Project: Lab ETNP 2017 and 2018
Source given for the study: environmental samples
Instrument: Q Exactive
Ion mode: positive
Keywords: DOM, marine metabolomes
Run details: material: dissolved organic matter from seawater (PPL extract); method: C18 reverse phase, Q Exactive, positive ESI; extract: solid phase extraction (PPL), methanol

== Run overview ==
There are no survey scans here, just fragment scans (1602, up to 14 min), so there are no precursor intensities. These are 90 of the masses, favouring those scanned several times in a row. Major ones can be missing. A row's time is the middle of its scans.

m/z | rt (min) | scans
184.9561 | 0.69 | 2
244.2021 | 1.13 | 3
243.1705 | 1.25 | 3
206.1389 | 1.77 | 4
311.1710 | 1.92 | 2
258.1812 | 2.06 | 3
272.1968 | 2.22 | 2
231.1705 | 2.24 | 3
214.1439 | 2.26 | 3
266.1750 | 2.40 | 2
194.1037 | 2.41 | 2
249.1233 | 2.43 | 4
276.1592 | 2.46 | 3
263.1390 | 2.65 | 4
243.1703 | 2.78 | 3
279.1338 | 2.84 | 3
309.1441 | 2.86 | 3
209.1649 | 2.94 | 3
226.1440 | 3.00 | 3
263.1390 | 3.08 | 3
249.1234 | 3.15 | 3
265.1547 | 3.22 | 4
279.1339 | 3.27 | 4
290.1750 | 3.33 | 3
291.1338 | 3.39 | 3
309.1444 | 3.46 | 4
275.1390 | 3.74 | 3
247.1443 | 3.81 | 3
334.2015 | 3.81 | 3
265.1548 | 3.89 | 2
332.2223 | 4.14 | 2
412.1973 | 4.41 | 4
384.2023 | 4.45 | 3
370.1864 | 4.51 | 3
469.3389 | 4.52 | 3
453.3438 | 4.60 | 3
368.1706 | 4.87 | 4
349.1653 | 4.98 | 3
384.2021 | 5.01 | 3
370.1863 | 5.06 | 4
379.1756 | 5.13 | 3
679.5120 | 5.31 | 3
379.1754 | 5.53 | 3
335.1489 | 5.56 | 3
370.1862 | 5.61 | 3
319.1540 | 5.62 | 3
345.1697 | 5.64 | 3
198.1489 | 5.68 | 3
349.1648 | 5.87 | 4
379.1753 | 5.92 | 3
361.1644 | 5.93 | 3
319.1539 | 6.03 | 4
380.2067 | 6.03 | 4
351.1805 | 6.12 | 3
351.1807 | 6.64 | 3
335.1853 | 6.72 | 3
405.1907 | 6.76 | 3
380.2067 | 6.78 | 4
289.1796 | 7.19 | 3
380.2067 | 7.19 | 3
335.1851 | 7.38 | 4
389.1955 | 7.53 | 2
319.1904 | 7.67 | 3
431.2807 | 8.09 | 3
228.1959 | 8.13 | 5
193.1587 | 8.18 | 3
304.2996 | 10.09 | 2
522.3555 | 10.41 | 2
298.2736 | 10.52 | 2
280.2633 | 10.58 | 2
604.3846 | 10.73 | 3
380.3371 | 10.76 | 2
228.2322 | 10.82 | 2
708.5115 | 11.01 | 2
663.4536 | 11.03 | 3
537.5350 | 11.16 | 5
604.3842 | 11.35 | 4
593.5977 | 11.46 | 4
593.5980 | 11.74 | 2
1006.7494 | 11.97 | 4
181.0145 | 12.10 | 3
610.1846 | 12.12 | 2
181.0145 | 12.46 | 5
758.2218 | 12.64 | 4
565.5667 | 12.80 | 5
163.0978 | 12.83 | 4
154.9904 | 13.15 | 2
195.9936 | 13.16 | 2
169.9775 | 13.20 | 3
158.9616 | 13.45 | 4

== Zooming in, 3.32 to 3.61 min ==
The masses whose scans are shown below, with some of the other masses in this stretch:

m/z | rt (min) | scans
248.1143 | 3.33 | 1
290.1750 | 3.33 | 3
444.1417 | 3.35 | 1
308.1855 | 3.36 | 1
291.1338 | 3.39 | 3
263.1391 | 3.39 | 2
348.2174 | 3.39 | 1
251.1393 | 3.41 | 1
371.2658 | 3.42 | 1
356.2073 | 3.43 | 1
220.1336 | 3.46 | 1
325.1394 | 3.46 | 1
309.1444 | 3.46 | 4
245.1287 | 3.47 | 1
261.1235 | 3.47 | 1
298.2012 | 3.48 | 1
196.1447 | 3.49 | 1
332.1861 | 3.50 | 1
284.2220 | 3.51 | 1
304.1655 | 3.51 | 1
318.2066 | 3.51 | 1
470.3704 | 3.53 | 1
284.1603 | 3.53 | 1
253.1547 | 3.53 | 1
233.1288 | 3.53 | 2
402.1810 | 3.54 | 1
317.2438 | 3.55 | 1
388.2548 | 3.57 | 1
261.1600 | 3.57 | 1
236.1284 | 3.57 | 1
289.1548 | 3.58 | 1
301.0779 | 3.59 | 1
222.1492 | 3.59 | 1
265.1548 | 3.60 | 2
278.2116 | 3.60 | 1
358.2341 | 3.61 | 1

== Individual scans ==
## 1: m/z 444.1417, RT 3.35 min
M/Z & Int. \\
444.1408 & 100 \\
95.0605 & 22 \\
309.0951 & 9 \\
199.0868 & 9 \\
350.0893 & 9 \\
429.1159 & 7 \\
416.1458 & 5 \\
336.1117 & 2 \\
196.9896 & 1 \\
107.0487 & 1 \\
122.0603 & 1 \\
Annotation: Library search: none. No formula scored well. Losses from the precursor: CO to 416.1458. Fragments with one fitting formula: 122.0603 C7H8NO+, 95.0605 C5H7N2+.

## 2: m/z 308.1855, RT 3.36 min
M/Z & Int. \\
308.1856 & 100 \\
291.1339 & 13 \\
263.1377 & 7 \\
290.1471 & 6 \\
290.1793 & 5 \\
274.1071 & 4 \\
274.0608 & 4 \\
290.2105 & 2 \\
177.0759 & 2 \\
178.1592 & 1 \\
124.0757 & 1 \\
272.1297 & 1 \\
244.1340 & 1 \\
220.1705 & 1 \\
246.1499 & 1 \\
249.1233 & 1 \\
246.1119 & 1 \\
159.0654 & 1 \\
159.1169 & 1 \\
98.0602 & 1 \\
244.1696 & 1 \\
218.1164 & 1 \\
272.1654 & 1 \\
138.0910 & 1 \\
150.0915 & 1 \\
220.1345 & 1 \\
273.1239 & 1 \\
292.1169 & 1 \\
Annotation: The ion is C17H26NO4+. This scan alone may not settle the call.

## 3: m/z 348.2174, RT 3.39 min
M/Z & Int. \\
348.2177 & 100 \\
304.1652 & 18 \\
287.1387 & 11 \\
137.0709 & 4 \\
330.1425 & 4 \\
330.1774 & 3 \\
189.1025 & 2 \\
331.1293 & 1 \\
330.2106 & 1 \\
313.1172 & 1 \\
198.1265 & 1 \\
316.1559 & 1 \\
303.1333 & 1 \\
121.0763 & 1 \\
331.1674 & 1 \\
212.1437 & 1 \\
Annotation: Ion formula probably C20H30NO4+. This scan alone may not settle the call.

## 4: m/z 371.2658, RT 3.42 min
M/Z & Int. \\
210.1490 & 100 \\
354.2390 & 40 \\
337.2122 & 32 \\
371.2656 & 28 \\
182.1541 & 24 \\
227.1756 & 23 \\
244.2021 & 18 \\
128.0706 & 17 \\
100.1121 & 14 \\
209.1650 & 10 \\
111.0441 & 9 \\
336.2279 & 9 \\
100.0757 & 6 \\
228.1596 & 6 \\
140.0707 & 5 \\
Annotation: [M+H]+ of C18H34N4O4, probably N'-[6-[(6-amino-6-oxohexanoyl)amino]hexyl]hexanediamide, NC(=O)CCCCC(=O)NCCCCCCNC(=O)CCCCC(N)=O. Confidence 0.76.
Annotated peaks:
  m/z 371.2656 C18H35N4O4+ (precursor)
  m/z 354.2390 C18H32N3O4+ (loss of NH3)
  m/z 336.2279 C18H30N3O3+ (loss of H2O + NH3)
  m/z 244.2021 C12H26N3O2+ (piece *NCCCCCCNC(=O)CCCCC(N)=O)
  m/z 228.1596 C12H22NO3+
  m/z 227.1756 C12H23N2O2+ (piece *CCCCCCNC(=O)CCCCC(N)=O)
  m/z 210.1490 C12H20NO2+
  m/z 209.1650 C12H21N2O+
  m/z 182.1541 C11H20NO+
  m/z 140.0707 C7H10NO2+
  m/z 128.0706 C6H10NO2+ (piece *C(=O)CCCCC(N)=O)
  m/z 111.0441 C6H7O2+
  m/z 100.1121 C6H14N+
  m/z 100.0757 C5H10NO+ (piece *CCCCC(N)=O)
Chance of each structure for C18H34N4O4 [M+H]+:
  N'-[6-[(6-amino-6-oxohexanoyl)amino]hexyl]hexanediamide, NC(=O)CCCCC(=O)NCCCCCCNC(=O)CCCCC(N)=O: 0.76
  not listed: 0.24

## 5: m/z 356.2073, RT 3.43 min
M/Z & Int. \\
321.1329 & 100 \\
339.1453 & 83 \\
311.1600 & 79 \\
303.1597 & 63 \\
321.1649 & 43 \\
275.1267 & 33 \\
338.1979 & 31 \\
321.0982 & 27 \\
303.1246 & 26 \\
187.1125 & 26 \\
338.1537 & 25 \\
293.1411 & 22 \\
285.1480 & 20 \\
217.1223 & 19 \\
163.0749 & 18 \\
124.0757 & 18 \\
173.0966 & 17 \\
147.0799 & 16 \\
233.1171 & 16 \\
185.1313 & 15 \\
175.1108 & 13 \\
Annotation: Ion formula probably C18H30NO6+.

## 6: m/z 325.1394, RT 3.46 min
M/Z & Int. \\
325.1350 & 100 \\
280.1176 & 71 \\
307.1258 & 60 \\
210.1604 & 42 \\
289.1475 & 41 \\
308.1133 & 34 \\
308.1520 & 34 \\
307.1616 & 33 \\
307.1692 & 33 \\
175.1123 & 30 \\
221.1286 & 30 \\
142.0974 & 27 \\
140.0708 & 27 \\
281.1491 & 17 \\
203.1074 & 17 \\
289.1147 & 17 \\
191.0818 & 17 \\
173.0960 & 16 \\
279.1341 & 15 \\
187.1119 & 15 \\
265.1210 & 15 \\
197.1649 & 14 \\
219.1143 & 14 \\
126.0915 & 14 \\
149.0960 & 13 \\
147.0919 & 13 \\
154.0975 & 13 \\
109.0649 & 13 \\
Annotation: Ion formula probably C15H21N2O6+. Confidence 0.87.
Annotated peaks:
  m/z 308.1133 C15H18NO6+ (loss of NH3)
  m/z 281.1491 C14H21N2O4+ (loss of CO2)
  m/z 280.1176 C14H18NO5+ (loss of CH3NO)
  m/z 279.1341 C14H19N2O4+ (loss of CH2O2)
  m/z 221.1286 C12H17N2O2+
  m/z 203.1074 C13H15O2+
  m/z 191.0818 C10H11N2O2+
  m/z 187.1119 C13H15O+
  m/z 175.1123 C12H15O+
  m/z 173.0960 C12H13O+
  m/z 149.0960 C10H13O+
  m/z 147.0919 C9H11N2+
  m/z 140.0708 C7H10NO2+
  m/z 126.0915 C7H12NO+
  m/z 109.0649 C7H9O+

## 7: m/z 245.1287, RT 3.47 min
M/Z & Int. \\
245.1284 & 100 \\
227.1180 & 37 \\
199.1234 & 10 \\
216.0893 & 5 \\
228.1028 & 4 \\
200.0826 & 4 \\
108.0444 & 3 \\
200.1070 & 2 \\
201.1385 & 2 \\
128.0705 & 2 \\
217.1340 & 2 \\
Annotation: The ion is C14H17N2O2+. Confidence 1.00.
Annotated peaks:
  m/z 245.1284 C14H17N2O2+ (precursor)
  m/z 228.1028 C14H14NO2+ (loss of NH3)
  m/z 227.1180 C14H15N2O+ (loss of H2O)
  m/z 217.1340 C13H17N2O+ (loss of CO)
  m/z 216.0893 C12H12N2O2+•
  m/z 201.1385 C13H17N2+ (loss of CO2)
  m/z 200.1070 C13H14NO+ (loss of CH3NO)
  m/z 200.0826 C13H12O2+•
  m/z 199.1234 C13H15N2+ (loss of CH2O2)
  m/z 128.0705 C6H10NO2+
  m/z 108.0444 C6H6NO+

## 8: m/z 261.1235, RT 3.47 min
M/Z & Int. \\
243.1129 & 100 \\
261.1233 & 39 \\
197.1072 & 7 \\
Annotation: The ion is C14H17N2O3+. Confidence 1.00.
Annotated peaks:
  m/z 261.1233 C14H17N2O3+ (precursor)
  m/z 243.1129 C14H15N2O2+ (loss of H2O)
  m/z 197.1072 C13H13N2+ (loss of CH2O2 + H2O)

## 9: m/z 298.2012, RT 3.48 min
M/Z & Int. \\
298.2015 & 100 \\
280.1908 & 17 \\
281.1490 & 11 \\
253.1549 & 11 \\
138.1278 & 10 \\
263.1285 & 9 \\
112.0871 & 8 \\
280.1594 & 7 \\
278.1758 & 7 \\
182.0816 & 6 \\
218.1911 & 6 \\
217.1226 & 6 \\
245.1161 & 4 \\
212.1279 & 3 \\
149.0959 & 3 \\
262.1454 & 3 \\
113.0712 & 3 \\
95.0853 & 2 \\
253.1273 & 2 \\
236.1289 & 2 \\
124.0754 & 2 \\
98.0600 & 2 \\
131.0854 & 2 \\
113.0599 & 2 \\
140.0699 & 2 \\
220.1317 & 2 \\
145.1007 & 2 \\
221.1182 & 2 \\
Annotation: Ion formula probably C16H28NO4+. Confidence 0.72.
Annotated peaks:
  m/z 298.2015 C16H28NO4+ (precursor)
  m/z 280.1908 C16H26NO3+ (loss of H2O)
  m/z 236.1289 C13H18NO3+
  m/z 218.1911 C15H24N+ (loss of CH4O4)
  m/z 217.1226 C14H17O2+
  m/z 212.1279 C11H18NO3+ (loss of C5H10O)
  m/z 182.0816 C9H12NO3+
  m/z 149.0959 C10H13O+
  m/z 145.1007 C11H13+
  m/z 140.0699 C7H10NO2+
  m/z 138.1278 C9H16N+
  m/z 131.0854 C10H11+
  m/z 124.0754 C7H10NO+
  m/z 113.0599 C6H9O2+
  m/z 98.0600 C5H8NO+
  m/z 95.0853 C7H11+

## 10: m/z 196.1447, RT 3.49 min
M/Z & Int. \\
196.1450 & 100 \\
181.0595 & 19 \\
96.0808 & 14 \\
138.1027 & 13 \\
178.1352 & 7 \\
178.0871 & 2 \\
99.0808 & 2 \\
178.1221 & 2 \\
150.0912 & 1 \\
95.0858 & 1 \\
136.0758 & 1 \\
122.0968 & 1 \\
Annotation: Ion formula probably C10H18N3O+. Another ion of the same compound would help confirm this. Confidence 0.88.
Annotated peaks:
  m/z 196.1450 C10H18N3O+ (precursor)
  m/z 150.0912 C9H12NO+ (loss of CH6N2)
  m/z 138.1027 C7H12N3+ (loss of C3H6O)
  m/z 136.0758 C8H10NO+ (loss of C2H8N2)
  m/z 122.0968 C8H12N+ (loss of C2H6N2O)
  m/z 99.0808 C6H11O+ (loss of C4H7N3)
  m/z 96.0808 C6H10N+
  m/z 95.0858 C7H11+

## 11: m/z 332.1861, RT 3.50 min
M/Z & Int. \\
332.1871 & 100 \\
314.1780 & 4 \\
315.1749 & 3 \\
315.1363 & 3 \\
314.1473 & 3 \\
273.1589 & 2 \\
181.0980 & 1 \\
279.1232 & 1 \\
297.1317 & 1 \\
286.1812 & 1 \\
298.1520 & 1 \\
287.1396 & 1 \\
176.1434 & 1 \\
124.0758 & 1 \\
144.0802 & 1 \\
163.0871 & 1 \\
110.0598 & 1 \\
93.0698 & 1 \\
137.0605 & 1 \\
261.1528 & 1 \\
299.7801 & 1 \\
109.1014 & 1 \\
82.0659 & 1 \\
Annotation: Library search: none. No formula scored well. Losses from the precursor: CH2O2 to 286.1812. Fragments with one fitting formula: 144.0802 C10H10N+, 124.0758 C7H10NO+, 110.0598 C6H8NO+, 109.1014 C8H13+, 93.0698 C7H9+.

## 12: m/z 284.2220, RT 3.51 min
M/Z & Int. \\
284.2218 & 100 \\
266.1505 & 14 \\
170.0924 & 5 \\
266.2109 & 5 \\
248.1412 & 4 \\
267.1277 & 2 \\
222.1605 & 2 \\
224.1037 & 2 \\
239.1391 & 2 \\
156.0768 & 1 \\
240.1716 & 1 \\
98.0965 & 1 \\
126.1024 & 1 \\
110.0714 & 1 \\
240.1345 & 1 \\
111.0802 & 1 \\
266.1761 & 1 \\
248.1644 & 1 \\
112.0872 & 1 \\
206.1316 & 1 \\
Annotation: The ion is C16H30NO3+. This scan alone may not settle the call.

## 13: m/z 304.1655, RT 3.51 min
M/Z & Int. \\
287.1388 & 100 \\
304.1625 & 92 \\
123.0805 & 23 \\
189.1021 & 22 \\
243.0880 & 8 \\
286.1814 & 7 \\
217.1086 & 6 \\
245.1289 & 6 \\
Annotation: The ion is C16H22N3O3+. Confidence 0.97.
Annotated peaks:
  m/z 304.1625 C16H22N3O3+ (precursor)
  m/z 287.1388 C16H19N2O3+ (loss of NH3)
  m/z 245.1289 C14H17N2O2+ (loss of C2H5NO)
  m/z 189.1021 C11H13N2O+
  m/z 123.0805 C8H11O+

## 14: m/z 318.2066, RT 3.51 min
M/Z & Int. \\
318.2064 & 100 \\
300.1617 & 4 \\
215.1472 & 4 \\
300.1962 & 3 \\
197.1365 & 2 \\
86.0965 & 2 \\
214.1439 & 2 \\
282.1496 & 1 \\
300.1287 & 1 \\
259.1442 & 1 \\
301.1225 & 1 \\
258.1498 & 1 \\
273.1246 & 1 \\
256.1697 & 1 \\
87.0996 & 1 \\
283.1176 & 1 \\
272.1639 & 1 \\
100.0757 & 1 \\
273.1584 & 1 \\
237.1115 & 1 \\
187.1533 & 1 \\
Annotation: Ion formula probably C19H28NO3+. This scan alone may not settle the call.

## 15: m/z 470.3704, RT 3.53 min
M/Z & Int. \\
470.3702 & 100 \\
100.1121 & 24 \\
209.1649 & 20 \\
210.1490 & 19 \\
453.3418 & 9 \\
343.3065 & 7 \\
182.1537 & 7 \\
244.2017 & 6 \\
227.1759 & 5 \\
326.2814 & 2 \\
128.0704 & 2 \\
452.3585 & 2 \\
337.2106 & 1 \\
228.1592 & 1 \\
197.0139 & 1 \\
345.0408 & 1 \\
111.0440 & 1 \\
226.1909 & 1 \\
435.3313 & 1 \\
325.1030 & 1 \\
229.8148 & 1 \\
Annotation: Ion C24H48N5O4+, likely [M+H]+ of C24H47N5O4; structure open. Confidence 0.98.
Annotated peaks:
  m/z 470.3702 C24H48N5O4+ (precursor)
  m/z 453.3418 C24H45N4O4+ (loss of NH3)
  m/z 452.3585 C24H46N5O3+ (loss of H2O)
  m/z 435.3313 C24H43N4O3+ (loss of H2O + NH3)
  m/z 343.3065 C18H39N4O2+
  m/z 244.2017 C12H26N3O2+
  m/z 228.1592 C12H22NO3+
  m/z 227.1759 C12H23N2O2+
  m/z 226.1909 C12H24N3O+
  m/z 210.1490 C12H20NO2+
  m/z 209.1649 C12H21N2O+
  m/z 182.1537 C11H20NO+
  m/z 128.0704 C6H10NO2+
  m/z 111.0440 C6H7O2+
  m/z 100.1121 C6H14N+

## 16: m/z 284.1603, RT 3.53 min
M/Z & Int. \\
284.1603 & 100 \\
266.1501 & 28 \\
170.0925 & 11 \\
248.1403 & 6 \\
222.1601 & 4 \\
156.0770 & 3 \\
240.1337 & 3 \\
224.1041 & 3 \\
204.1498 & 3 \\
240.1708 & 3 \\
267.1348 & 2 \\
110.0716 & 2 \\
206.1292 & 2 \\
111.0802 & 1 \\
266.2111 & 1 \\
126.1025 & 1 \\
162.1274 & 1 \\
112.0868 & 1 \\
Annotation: Ion formula probably C13H22N3O4+. Confidence 0.85.
Annotated peaks:
  m/z 284.1603 C13H22N3O4+ (precursor)
  m/z 267.1348 C13H19N2O4+ (loss of NH3)
  m/z 266.1501 C13H20N3O3+ (loss of H2O)
  m/z 248.1403 C13H18N3O2+ (loss of 2 H2O)
  m/z 240.1708 C12H22N3O2+ (loss of CO2)
  m/z 240.1337 C11H18N3O3+ (loss of C2H4O)
  m/z 224.1041 C12H16O4+•
  m/z 222.1601 C12H20N3O+ (loss of CH2O3)
  m/z 206.1292 C11H16N3O+ (loss of C2H6O3)
  m/z 204.1498 C12H18N3+ (loss of CH4O4)
  m/z 170.0925 C7H12N3O2+
  m/z 162.1274 C11H16N+
  m/z 156.0770 C6H10N3O2+
  m/z 126.1025 C6H12N3+
  m/z 112.0868 C5H10N3+
  m/z 111.0802 C7H11O+
  m/z 110.0716 C5H8N3+

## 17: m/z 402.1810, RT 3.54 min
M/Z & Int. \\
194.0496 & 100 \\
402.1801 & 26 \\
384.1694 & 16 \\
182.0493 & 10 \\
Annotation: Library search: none. No formula scored well. Losses from the precursor: H2O to 384.1694.

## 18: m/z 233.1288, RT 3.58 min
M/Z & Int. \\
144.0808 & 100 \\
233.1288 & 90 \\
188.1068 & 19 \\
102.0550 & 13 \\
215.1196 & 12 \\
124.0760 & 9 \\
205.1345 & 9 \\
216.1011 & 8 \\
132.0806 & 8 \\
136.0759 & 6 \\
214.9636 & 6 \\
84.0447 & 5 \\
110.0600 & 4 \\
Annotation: The ion is C13H17N2O2+. Confidence 1.00.
Annotated peaks:
  m/z 233.1288 C13H17N2O2+ (precursor)
  m/z 216.1011 C13H14NO2+ (loss of NH3)
  m/z 205.1345 C12H17N2O+ (loss of CO)
  m/z 188.1068 C12H14NO+ (loss of CH3NO)
  m/z 144.0808 C10H10N+ (loss of C3H7NO2)
  m/z 136.0759 C8H10NO+ (loss of C5H7NO)
  m/z 132.0806 C9H10N+
  m/z 124.0760 C7H10NO+
  m/z 110.0600 C6H8NO+
  m/z 102.0550 C4H8NO2+
  m/z 84.0447 C4H6NO+

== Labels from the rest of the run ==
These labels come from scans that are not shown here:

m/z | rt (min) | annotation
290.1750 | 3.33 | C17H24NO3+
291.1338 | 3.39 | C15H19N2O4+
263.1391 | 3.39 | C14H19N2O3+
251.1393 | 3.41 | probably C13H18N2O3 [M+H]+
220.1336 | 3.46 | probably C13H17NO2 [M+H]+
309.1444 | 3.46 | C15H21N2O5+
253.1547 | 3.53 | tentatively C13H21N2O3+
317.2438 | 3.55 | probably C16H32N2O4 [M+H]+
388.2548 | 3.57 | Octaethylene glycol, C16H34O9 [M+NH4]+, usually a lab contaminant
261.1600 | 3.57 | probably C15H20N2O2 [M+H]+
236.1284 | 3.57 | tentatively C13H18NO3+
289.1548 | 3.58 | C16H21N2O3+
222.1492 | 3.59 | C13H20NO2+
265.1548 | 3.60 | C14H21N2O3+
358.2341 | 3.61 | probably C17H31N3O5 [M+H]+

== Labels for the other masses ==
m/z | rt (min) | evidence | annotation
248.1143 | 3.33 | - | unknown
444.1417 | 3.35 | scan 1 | unknown
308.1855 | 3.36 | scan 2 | probably C17H26NO4+
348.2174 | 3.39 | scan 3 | tentatively C20H30NO4+
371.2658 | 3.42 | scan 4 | likely N'-[6-[(6-amino-6-oxohexanoyl)amino]hexyl]hexanediamide, C18H34N4O4 [M+H]+, usually a lab contaminant
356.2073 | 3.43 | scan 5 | tentatively C18H30NO6+
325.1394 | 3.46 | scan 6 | tentatively C15H21N2O6+
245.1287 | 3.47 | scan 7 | C14H17N2O2+
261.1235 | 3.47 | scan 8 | C14H17N2O3+
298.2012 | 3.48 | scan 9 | tentatively C16H28NO4+
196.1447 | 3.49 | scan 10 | tentatively C10H18N3O+
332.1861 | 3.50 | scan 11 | unknown
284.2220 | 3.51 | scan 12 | probably C16H30NO3+
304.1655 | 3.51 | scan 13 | C16H22N3O3+
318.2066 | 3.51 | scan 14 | tentatively C19H28NO3+
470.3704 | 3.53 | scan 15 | probably C24H47N5O4 [M+H]+
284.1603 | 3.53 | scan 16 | tentatively C13H22N3O4+
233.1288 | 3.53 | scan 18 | C13H17N2O2+
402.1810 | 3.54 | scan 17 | unknown
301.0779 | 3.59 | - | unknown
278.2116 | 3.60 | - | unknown